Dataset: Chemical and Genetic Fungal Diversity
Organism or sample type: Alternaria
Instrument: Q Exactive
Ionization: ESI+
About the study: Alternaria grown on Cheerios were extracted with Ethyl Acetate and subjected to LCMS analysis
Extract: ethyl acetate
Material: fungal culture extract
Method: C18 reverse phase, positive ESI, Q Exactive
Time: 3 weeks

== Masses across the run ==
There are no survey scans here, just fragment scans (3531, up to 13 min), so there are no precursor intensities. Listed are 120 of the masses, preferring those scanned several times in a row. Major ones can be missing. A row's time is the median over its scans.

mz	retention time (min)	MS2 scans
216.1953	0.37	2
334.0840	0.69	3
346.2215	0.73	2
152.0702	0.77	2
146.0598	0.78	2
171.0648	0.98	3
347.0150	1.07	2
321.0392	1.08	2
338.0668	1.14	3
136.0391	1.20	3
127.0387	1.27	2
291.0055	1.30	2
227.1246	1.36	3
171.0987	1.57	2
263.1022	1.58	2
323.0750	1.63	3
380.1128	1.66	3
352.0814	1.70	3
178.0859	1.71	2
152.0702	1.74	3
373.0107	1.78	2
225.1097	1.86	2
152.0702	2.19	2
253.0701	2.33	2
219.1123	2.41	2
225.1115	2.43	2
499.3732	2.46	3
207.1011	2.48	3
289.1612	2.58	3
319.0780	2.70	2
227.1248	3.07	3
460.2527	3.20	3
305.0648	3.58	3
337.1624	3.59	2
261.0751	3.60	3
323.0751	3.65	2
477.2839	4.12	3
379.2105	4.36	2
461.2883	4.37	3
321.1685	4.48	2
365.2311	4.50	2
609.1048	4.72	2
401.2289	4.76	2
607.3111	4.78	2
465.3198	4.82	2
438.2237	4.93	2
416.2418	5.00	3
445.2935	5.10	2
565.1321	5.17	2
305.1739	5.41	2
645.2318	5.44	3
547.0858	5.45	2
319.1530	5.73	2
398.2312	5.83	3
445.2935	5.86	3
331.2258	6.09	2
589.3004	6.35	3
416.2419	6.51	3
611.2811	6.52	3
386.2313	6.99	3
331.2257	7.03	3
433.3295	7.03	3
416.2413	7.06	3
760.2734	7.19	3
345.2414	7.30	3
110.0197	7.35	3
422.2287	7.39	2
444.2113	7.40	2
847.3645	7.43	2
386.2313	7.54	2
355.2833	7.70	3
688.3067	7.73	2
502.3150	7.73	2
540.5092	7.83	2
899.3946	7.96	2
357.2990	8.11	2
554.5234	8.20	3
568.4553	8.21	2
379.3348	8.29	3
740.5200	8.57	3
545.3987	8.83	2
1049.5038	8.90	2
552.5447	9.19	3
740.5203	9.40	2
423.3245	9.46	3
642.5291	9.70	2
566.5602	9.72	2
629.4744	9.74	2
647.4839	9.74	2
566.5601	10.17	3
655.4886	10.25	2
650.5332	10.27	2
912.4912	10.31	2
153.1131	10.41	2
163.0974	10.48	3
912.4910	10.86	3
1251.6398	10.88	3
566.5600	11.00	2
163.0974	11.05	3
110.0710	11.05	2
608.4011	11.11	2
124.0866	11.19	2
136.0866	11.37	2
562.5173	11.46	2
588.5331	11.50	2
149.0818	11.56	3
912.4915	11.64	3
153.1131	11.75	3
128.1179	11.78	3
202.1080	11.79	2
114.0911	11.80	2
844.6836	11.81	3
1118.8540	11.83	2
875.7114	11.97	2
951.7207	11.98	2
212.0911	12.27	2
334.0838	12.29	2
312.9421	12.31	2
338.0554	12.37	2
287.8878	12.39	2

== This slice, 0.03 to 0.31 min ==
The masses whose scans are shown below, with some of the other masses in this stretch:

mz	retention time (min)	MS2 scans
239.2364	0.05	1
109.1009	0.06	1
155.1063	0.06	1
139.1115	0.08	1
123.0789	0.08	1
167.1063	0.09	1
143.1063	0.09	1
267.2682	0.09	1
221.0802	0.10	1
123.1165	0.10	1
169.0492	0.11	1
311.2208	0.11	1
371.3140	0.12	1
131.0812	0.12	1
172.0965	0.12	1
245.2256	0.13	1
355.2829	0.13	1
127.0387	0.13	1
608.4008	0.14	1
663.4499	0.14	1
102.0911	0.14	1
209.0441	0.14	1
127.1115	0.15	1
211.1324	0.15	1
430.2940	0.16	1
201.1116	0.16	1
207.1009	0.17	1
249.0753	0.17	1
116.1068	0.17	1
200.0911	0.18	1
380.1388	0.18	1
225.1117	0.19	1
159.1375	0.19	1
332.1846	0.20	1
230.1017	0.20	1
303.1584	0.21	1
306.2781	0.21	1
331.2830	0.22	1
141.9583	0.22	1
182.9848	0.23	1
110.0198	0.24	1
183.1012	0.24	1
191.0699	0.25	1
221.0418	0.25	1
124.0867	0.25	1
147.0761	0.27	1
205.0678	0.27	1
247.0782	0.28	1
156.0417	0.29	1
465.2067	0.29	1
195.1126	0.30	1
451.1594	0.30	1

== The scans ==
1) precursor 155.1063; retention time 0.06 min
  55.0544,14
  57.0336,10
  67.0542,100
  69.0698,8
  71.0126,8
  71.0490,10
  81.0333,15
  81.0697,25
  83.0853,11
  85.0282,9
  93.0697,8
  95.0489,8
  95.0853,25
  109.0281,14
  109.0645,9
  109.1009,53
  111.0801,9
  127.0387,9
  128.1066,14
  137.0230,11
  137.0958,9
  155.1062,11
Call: C9H15O2+; most likely C9H14O2 as [M+H]+. No structure assigned.
Peaks:
- 55.0544: C4H7+
- 57.0336: C3H5O+ (C6H10O lost)
- 67.0542: C5H7+ (C4H8O2 lost)
- 69.0698: C5H9+ (C4H6O2 lost)
- 71.0126: C3H3O2+ (C6H12 lost)
- 71.0490: C4H7O+ (C5H8O lost)
- 81.0333: C5H5O+ (C4H10O lost)
- 81.0697: C6H9+ (C3H6O2 lost)
- 83.0853: C6H11+ (C3H4O2 lost)
- 85.0282: C4H5O2+ (C5H10 lost)
- 93.0697: C7H9+ (C2H6O2 lost)
- 95.0489: C6H7O+ (C3H8O lost)
- 95.0853: C7H11+ (C2H4O2 lost)
- 109.0645: C7H9O+ (C2H6O lost)
- 109.1009: C8H13+ (CH2O2 lost)
- 111.0801: C7H11O+ (C2H4O lost)
- 137.0958: C9H13O+ (H2O lost)
- 155.1062: C9H15O2+ precursor

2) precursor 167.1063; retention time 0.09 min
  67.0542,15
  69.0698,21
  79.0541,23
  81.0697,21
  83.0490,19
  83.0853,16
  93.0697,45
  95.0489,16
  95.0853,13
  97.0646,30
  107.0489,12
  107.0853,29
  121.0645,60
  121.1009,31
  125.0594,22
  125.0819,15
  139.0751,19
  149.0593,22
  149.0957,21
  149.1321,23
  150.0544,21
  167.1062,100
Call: C10H15O2+; most likely C10H14O2 as [M+H]+. No structure assigned.
Peaks:
- 67.0542: C5H7+
- 69.0698: C5H9+ (C5H6O2 lost)
- 79.0541: C6H7+ (C4H8O2 lost)
- 81.0697: C6H9+ (C4H6O2 lost)
- 83.0490: C5H7O+ (C5H8O lost)
- 83.0853: C6H11+ (C4H4O2 lost)
- 93.0697: C7H9+ (C3H6O2 lost)
- 95.0489: C6H7O+ (C4H8O lost)
- 95.0853: C7H11+ (C3H4O2 lost)
- 97.0646: C6H9O+ (C4H6O lost)
- 107.0489: C7H7O+ (C3H8O lost)
- 107.0853: C8H11+ (C2H4O2 lost)
- 121.0645: C8H9O+ (C2H6O lost)
- 121.1009: C9H13+ (CH2O2 lost)
- 125.0594: C7H9O2+ (C3H6 lost)
- 139.0751: C8H11O2+ (C2H4 lost)
- 149.0957: C10H13O+ (H2O lost)
- 167.1062: C10H15O2+ precursor

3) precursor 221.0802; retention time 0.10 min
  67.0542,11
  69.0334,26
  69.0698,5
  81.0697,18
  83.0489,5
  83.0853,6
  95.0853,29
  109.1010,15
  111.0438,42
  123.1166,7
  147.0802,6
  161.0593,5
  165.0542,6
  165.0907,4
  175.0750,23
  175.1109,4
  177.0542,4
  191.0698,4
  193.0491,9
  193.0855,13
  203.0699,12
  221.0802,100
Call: Composition C12H13O4+; not identified further. This scan alone may not settle the call.
Peaks:
- 67.0542: C5H7+
- 69.0334: C4H5O+
- 69.0698: C5H9+
- 81.0697: C6H9+
- 83.0489: C5H7O+
- 111.0438: C6H7O2+
- 147.0802: C10H11O+ (C2H2O3 lost)
- 161.0593: C10H9O2+ (C2H4O2 lost)
- 165.0542: C9H9O3+ (C3H4O lost)
- 165.0907: C10H13O2+ (C2O2 lost)
- 175.0750: C11H11O2+ (CH2O2 lost)
- 177.0542: C10H9O3+ (C2H4O lost)
- 191.0698: C11H11O3+ (CH2O lost)
- 193.0491: C10H9O4+ (C2H4 lost)
- 193.0855: C11H13O3+ (CO lost)
- 203.0699: C12H11O3+ (H2O lost)
- 221.0802: C12H13O4+ precursor

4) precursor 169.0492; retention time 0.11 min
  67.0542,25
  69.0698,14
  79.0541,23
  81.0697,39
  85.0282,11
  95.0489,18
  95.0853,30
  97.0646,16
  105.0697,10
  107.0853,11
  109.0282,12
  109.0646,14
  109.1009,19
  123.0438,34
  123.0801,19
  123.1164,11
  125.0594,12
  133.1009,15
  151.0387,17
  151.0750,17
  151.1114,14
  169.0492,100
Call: Losses from the precursor: H2O to 151.0387, CH2O2 to 123.0438, C2H4O2 to 109.0282, C2H2O3 to 95.0489. Fragments with one fitting formula: 125.0594 C7H9O2+, 123.0438 C7H7O2+, 109.0646 C7H9O+, 109.0282 C6H5O2+, 97.0646 C6H9O+, 95.0489 C6H7O+, 85.0282 C4H5O2+, 81.0697 C6H9+, 79.0541 C6H7+, 67.0542 C5H7+.

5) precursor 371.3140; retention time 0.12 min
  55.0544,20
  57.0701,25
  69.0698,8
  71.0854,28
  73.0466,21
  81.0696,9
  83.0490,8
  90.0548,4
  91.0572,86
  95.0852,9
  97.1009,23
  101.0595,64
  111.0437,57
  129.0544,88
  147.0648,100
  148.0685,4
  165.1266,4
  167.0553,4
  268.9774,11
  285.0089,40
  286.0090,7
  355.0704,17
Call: [M+H]+ of C22H42O4; best candidate, uncertain: Di(2-ethylhexyl) adipate, CCCCC(CC)COC(=O)CCCCC(=O)OCC(CC)CCCC. Likely class: Fatty Acyls.
Peaks:
- 55.0544: C4H7+
- 57.0701: C4H9+
- 69.0698: C5H9+
- 71.0854: C5H11+
- 81.0696: C6H9+
- 83.0490: C5H7O+
- 95.0852: C7H11+
- 97.1009: C7H13+
- 101.0595: C5H9O2+
- 111.0437: C6H7O2+
- 129.0544: C6H9O3+
- 147.0648: C6H11O4+
- 165.1266: C11H17O+
Structure candidates for C22H42O4 [M+H]+, most likely first:
- 0.62 Di(2-ethylhexyl) adipate, CCCCC(CC)COC(=O)CCCCC(=O)OCC(CC)CCCC
- 0.07 Dioctyl adipate, CCCCCCCCOC(=O)CCCCC(=O)OCCCCCCCC
- 0.31 something else

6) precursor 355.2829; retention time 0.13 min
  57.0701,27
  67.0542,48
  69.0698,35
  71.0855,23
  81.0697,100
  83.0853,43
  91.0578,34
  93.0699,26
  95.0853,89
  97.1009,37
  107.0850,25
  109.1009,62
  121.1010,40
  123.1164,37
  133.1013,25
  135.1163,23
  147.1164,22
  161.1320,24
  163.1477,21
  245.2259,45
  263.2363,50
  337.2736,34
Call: C21H39O4+; most likely C21H38O4 as [M+H]+. No structure assigned.
Peaks:
- 57.0701: C4H9+
- 67.0542: C5H7+
- 69.0698: C5H9+
- 71.0855: C5H11+
- 81.0697: C6H9+
- 83.0853: C6H11+
- 93.0699: C7H9+
- 95.0853: C7H11+
- 97.1009: C7H13+
- 107.0850: C8H11+
- 109.1009: C8H13+
- 121.1010: C9H13+
- 123.1164: C9H15+
- 133.1013: C10H13+
- 135.1163: C10H15+
- 147.1164: C11H15+
- 161.1320: C12H17+
- 163.1477: C12H19+
- 245.2259: C18H29+
- 263.2363: C18H31O+ (C3H8O3 lost)
- 337.2736: C21H37O3+ (H2O lost)

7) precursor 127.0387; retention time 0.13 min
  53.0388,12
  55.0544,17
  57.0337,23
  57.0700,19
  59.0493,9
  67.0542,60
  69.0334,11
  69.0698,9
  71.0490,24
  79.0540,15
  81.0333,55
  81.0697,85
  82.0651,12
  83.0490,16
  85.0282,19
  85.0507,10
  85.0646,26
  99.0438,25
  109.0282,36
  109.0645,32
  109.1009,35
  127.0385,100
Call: Composition C6H7O3+; not identified further.
Peaks:
- 53.0388: C4H5+ (C2H2O3 lost)
- 55.0544: C4H7+ (C2O3 lost)
- 57.0337: C3H5O+ (C3H2O2 lost)
- 69.0334: C4H5O+ (C2H2O2 lost)
- 71.0490: C4H7O+ (C2O2 lost)
- 81.0333: C5H5O+ (CH2O2 lost)
- 83.0490: C5H7O+ (CO2 lost)
- 85.0282: C4H5O2+ (C2H2O lost)
- 99.0438: C5H7O2+ (CO lost)
- 109.0282: C6H5O2+ (H2O lost)
- 127.0385: C6H7O3+ precursor

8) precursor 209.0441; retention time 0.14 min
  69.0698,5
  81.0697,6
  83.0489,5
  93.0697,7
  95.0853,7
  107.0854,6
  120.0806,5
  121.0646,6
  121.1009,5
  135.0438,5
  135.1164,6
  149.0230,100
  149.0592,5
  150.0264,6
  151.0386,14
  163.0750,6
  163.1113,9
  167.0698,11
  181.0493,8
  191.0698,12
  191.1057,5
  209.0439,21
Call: Best ion formula, uncertain: C10H9O5+.
Peaks:
- 93.0697: C7H9+
- 121.0646: C8H9O+ (C2O4 lost)
- 135.0438: C8H7O2+ (C2H2O3 lost)
- 149.0230: C8H5O3+ (C2H4O2 lost)
- 151.0386: C8H7O3+ (C2H2O2 lost)
- 181.0493: C9H9O4+ (CO lost)
- 209.0439: C10H9O5+ precursor
Structure candidates for C10H8O5 [M+H]+, most likely first:
- 0.20 methyl 2-(1,3-benzodioxol-5-yl)-2-oxoacetate, COC(=O)C(=O)c1ccc2c(c1)OCO2
- 0.80 something else

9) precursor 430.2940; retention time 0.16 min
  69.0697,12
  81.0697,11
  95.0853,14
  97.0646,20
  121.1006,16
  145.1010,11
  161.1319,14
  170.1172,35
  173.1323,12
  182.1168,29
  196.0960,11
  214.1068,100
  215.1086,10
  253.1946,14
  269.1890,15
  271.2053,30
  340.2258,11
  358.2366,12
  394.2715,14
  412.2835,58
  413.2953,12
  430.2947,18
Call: Level 3: C26H39NO4 | [M+H]+ | CCC(C)c1c(O)c(C(=O)C2C3C(C)CC(C)CC3C=CC2C2(C)OC2C)c(O)n1C or isomer.
Peaks:
- 69.0697: C5H9+
- 81.0697: C6H9+
- 95.0853: C7H11+
- 97.0646: C6H9O+
- 121.1006: C9H13+
- 145.1010: C11H13+
- 161.1319: C12H17+
- 170.1172: C9H16NO2+
- 182.1168: C10H16NO2+
- 196.0960: C10H14NO3+
- 214.1068: C10H16NO4+
- 340.2258: C22H30NO2+ (C4H10O2 lost)
- 358.2366: C22H32NO3+ (C4H8O lost)
- 412.2835: C26H38NO3+ (H2O lost)
- 430.2947: C26H40NO4+ precursor

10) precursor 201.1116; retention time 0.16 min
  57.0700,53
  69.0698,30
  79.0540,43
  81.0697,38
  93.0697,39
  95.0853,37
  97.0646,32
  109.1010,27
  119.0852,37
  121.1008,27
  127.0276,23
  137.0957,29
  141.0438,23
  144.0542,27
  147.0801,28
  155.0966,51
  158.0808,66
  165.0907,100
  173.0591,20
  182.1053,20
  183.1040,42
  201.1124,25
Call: Losses from the precursor: 2 H2O to 165.0907, 3 H2O to 147.0801, CH2O2 + H2O to 137.0957, C5H8O4 to 69.0698. Fragments with one fitting formula: 158.0808 C7H12NO3+, 141.0438 C9H5N2+, 137.0957 C9H13O+, 121.1008 C9H13+, 109.1010 C8H13+, 97.0646 C6H9O+, 95.0853 C7H11+, 93.0697 C7H9+, 81.0697 C6H9+, 79.0540 C6H7+, 69.0698 C5H9+, 57.0700 C4H9+.

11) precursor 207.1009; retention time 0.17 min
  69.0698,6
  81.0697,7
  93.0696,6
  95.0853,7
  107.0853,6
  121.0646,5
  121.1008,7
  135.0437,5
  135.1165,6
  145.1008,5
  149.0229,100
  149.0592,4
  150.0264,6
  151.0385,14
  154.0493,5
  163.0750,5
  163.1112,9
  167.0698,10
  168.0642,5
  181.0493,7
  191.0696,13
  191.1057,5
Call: C12H15O3+; most likely C12H14O3 as [M+H]+. No structure assigned.
Peaks:
- 69.0698: C5H9+
- 81.0697: C6H9+
- 93.0696: C7H9+
- 95.0853: C7H11+
- 107.0853: C8H11+
- 121.0646: C8H9O+ (C4H6O2 lost)
- 121.1008: C9H13+ (C3H2O3 lost)
- 135.0437: C8H7O2+ (C4H8O lost)
- 135.1165: C10H15+ (C2O3 lost)
- 145.1008: C11H13+ (CH2O3 lost)
- 149.0229: C8H5O3+ (C4H10 lost)
- 149.0592: C9H9O2+ (C3H6O lost)
- 151.0385: C8H7O3+ (C4H8 lost)
- 163.0750: C10H11O2+ (C2H4O lost)
- 163.1112: C11H15O+ (CO2 lost)
- 167.0698: C9H11O3+ (C3H4 lost)
- 191.0696: C11H11O3+ (CH4 lost)

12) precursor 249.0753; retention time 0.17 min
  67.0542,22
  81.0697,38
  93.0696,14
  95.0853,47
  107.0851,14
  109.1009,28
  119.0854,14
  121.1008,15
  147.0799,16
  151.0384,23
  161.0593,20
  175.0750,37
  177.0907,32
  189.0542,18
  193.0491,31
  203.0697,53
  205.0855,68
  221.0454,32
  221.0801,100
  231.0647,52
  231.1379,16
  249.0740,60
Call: Composition C13H13O5+; not identified further.
Peaks:
- 67.0542: C5H7+
- 81.0697: C6H9+
- 93.0696: C7H9+
- 119.0854: C9H11+
- 147.0799: C10H11O+
- 151.0384: C8H7O3+ (C5H6O2 lost)
- 161.0593: C10H9O2+ (C3H4O3 lost)
- 175.0750: C11H11O2+ (C2H2O3 lost)
- 177.0907: C11H13O2+ (C2O3 lost)
- 189.0542: C11H9O3+ (C2H4O2 lost)
- 193.0491: C10H9O4+ (C3H4O lost)
- 203.0697: C12H11O3+ (CH2O2 lost)
- 205.0855: C12H13O3+ (CO2 lost)
- 221.0801: C12H13O4+ (CO lost)
- 231.0647: C13H11O4+ (H2O lost)
- 249.0740: C13H13O5+ precursor

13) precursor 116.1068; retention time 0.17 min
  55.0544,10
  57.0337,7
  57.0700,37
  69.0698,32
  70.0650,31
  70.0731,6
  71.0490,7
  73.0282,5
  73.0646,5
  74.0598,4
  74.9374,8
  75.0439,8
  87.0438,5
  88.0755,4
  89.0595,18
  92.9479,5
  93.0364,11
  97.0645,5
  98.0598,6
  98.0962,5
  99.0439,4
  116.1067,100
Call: Composition C6H14NO+; not identified further.
Peaks:
- 55.0544: C4H7+ (C2H7NO lost)
- 57.0337: C3H5O+ (C3H9N lost)
- 57.0700: C4H9+ (C2H5NO lost)
- 69.0698: C5H9+ (CH5NO lost)
- 70.0650: C4H8N+ (C2H6O lost)
- 71.0490: C4H7O+ (C2H7N lost)
- 73.0646: C4H9O+ (C2H5N lost)
- 74.0598: C3H8NO+ (C3H6 lost)
- 88.0755: C4H10NO+ (C2H4 lost)
- 98.0962: C6H12N+ (H2O lost)
- 116.1067: C6H14NO+ precursor

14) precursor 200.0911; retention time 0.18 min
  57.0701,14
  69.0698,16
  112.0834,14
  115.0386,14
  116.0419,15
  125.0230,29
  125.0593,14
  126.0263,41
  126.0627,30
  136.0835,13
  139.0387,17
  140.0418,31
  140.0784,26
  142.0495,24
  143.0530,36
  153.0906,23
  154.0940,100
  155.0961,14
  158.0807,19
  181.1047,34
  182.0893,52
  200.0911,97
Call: Best ion formula, uncertain: C9H14NO4+. This ion alone may not settle the call.

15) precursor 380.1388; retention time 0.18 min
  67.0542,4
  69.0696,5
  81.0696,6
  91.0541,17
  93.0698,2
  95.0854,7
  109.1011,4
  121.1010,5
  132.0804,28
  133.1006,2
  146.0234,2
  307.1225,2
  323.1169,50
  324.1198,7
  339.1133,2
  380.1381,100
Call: Likely Benzomalvin B, CN1C(=O)c2ccccc2-n2c(nc3ccccc3c2=O)C1=Cc1ccccc1 (C24H17N3O2, [M+H]+). Likely class: Pyrimidodiazepines.
Peaks:
- 67.0542: C5H7+
- 81.0696: C6H9+
- 91.0541: C7H7+ benzyl/tropylium
- 93.0698: C7H9+
- 132.0804: C9H10N+
- 307.1225: C22H15N2+ (C2H3NO2 lost)
- 323.1169: C22H15N2O+ (C2H3NO lost)
- 380.1381: C24H18N3O2+ precursor
Structure candidates for C24H17N3O2 [M+H]+, most likely first:
- 0.83 Benzomalvin B, CN1C(=O)c2ccccc2-n2c(nc3ccccc3c2=O)C1=Cc1ccccc1
- 0.17 something else

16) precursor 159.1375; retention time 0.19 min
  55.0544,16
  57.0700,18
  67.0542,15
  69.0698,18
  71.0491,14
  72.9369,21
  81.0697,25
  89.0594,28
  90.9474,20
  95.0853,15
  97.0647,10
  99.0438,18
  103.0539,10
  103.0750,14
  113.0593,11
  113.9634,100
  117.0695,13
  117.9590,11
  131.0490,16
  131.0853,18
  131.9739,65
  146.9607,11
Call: C9H19O2+; most likely C9H18O2 as [M+H]+. No structure assigned. Some main peaks are unassigned, so the spectrum may be mixed.

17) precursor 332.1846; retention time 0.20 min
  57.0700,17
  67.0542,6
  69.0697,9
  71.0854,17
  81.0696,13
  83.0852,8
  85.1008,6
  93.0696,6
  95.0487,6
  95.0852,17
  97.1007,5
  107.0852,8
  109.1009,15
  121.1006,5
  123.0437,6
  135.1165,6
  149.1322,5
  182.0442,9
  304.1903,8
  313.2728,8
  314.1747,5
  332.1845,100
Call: Composition C19H26NO4+; not identified further.
Peaks:
- 57.0700: C4H9+
- 67.0542: C5H7+
- 69.0697: C5H9+
- 71.0854: C5H11+
- 81.0696: C6H9+
- 83.0852: C6H11+
- 85.1008: C6H13+
- 93.0696: C7H9+
- 95.0487: C6H7O+
- 95.0852: C7H11+
- 97.1007: C7H13+
- 107.0852: C8H11+
- 109.1009: C8H13+
- 121.1006: C9H13+
- 123.0437: C7H7O2+
- 135.1165: C10H15+
- 149.1322: C11H17+
- 182.0442: C8H8NO4+
- 304.1903: C18H26NO3+ (CO lost)
- 314.1747: C19H24NO3+ (H2O lost)
- 332.1845: C19H26NO4+ precursor

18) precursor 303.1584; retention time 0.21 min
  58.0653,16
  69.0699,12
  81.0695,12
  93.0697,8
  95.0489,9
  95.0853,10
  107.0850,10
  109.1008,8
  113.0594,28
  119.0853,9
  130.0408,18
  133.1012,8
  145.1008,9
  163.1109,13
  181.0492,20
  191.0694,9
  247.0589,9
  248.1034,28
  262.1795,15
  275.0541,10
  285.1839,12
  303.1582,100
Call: Composition C18H23O4+; not identified further.
Peaks:
- 69.0699: C5H9+
- 81.0695: C6H9+
- 93.0697: C7H9+
- 95.0489: C6H7O+
- 95.0853: C7H11+
- 107.0850: C8H11+
- 109.1008: C8H13+
- 113.0594: C6H9O2+
- 119.0853: C9H11+
- 130.0408: C9H6O+•
- 133.1012: C10H13+
- 145.1008: C11H13+
- 163.1109: C11H15O+
- 181.0492: C9H9O4+
- 191.0694: C11H11O3+
- 248.1034: C14H16O4+•
- 303.1582: C18H23O4+ precursor

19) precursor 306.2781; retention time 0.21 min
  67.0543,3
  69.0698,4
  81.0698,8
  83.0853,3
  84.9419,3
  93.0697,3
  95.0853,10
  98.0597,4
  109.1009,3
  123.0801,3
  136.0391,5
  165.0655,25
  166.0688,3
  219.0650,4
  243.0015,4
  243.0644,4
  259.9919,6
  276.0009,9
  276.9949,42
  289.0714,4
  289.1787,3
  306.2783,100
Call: Best ion formula, uncertain: C20H36NO+.

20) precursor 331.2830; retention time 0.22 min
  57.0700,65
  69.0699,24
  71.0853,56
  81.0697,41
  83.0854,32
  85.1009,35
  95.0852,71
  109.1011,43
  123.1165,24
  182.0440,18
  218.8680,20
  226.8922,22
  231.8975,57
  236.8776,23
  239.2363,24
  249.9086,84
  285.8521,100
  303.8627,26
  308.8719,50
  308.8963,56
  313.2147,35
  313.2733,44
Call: C19H39O4+; most likely C19H38O4 as [M+H]+. No structure assigned.

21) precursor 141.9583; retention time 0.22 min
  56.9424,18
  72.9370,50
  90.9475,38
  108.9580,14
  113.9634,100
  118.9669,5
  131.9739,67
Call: Likely inorganic or metal-containing ion.

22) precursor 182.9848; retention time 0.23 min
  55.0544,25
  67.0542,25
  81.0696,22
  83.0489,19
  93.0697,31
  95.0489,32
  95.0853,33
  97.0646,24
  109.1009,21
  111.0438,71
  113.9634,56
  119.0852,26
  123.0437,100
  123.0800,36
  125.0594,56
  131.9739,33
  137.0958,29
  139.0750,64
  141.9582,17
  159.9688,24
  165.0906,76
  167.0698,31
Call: Probably not a sample metabolite as such: iron adduct ion, FeC5H7N2O2+. This scan alone may not settle the call.

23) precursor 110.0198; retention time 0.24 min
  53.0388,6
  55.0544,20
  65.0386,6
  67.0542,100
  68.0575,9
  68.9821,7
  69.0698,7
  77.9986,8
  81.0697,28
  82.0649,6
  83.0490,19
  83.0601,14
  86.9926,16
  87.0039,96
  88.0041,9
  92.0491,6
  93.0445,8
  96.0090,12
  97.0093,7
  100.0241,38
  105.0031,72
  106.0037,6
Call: Fragments with one fitting formula: 65.0386 C5H5+.

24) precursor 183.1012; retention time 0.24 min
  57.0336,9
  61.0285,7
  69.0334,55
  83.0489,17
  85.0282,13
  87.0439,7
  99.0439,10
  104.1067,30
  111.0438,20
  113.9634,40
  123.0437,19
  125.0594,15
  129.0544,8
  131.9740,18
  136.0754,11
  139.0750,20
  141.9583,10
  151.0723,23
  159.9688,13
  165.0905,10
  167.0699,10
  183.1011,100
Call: Composition C10H15O3+; not identified further.
Peaks:
- 57.0336: C3H5O+
- 61.0285: C2H5O2+
- 69.0334: C4H5O+
- 83.0489: C5H7O+
- 85.0282: C4H5O2+ (C6H10O lost)
- 87.0439: C4H7O2+ (C6H8O lost)
- 99.0439: C5H7O2+ (C5H8O lost)
- 111.0438: C6H7O2+ (C4H8O lost)
- 123.0437: C7H7O2+ (C3H8O lost)
- 125.0594: C7H9O2+ (C3H6O lost)
- 129.0544: C6H9O3+ (C4H6 lost)
- 139.0750: C8H11O2+ (C2H4O lost)
- 165.0905: C10H13O2+ (H2O lost)
- 167.0699: C9H11O3+ (CH4 lost)
- 183.1011: C10H15O3+ precursor

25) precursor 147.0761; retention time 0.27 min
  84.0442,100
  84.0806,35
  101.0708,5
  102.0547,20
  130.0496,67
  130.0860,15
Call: Glutamine, C5H10N2O3, [M+H]+, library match (level 2). SMILES NC(=O)CCC(N)C(=O)O. Belongs to Organic acids and derivatives > Carboxylic acids and derivatives.
Peaks:
- 84.0442: C4H6NO+ (CH5NO2 lost)
- 101.0708: C4H9N2O+ (CH2O2 lost)
- 102.0547: C4H8NO2+ (CH3NO lost)
- 130.0496: C5H8NO3+ (NH3 lost)

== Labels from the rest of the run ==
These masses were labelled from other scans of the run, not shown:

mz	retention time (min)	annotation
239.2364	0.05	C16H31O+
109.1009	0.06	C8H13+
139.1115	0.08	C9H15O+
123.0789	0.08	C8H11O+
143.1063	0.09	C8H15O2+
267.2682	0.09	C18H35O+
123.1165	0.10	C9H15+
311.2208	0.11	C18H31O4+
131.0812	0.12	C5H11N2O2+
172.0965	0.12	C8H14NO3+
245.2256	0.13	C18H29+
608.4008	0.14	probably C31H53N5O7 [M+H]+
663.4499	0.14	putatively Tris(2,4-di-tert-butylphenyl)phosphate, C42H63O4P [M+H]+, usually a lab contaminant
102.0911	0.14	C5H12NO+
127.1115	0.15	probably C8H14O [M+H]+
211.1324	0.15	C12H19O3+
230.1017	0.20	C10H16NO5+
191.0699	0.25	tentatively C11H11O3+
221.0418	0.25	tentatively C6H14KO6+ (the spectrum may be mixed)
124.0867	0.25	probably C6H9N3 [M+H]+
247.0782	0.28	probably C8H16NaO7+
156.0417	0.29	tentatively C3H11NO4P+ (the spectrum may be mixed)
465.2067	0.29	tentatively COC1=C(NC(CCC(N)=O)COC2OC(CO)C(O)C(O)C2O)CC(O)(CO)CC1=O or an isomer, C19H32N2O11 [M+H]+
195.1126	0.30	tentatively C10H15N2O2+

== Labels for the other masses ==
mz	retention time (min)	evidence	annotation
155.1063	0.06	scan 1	probably C9H14O2 [M+H]+
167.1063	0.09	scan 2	probably C10H14O2 [M+H]+
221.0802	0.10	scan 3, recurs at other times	probably C12H13O4+ (perhaps background, or a peak's tail)
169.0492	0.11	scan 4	unlabelled
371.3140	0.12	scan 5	tentatively Di(2-ethylhexyl) adipate, C22H42O4 [M+H]+, usually a lab contaminant
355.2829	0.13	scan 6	probably C21H38O4 [M+H]+
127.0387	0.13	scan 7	C6H7O3+
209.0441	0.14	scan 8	tentatively C10H9O5+
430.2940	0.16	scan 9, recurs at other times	tentatively CCC(C)c1c(O)c(C(=O)C2C3C(C)CC(C)CC3C=CC2C2(C)OC2C)c(O)n1C or an isomer, C26H39NO4 [M+H]+ (perhaps background, or a peak's tail)
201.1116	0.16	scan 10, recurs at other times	unlabelled (perhaps background, or a peak's tail)
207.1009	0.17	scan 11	probably C12H14O3 [M+H]+
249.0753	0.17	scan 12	C13H13O5+
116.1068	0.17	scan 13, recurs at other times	C6H14NO+ (perhaps background, or a peak's tail)
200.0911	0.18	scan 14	tentatively C9H14NO4+
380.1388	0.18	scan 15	likely Benzomalvin B, C24H17N3O2 [M+H]+
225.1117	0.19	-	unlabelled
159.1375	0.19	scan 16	probably C9H18O2 [M+H]+ (the spectrum may be mixed)
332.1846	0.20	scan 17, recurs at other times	C19H26NO4+ (perhaps background, or a peak's tail)
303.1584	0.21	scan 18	C18H23O4+
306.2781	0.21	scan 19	tentatively C20H36NO+
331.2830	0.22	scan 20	probably C19H38O4 [M+H]+
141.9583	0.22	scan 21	probably an inorganic or metal-containing ion
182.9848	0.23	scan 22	probably an iron adduct ion
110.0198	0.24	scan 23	unlabelled
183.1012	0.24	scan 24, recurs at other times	C10H15O3+ (perhaps background, or a peak's tail)
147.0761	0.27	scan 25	putatively Glutamine, C5H10N2O3 [M+H]+
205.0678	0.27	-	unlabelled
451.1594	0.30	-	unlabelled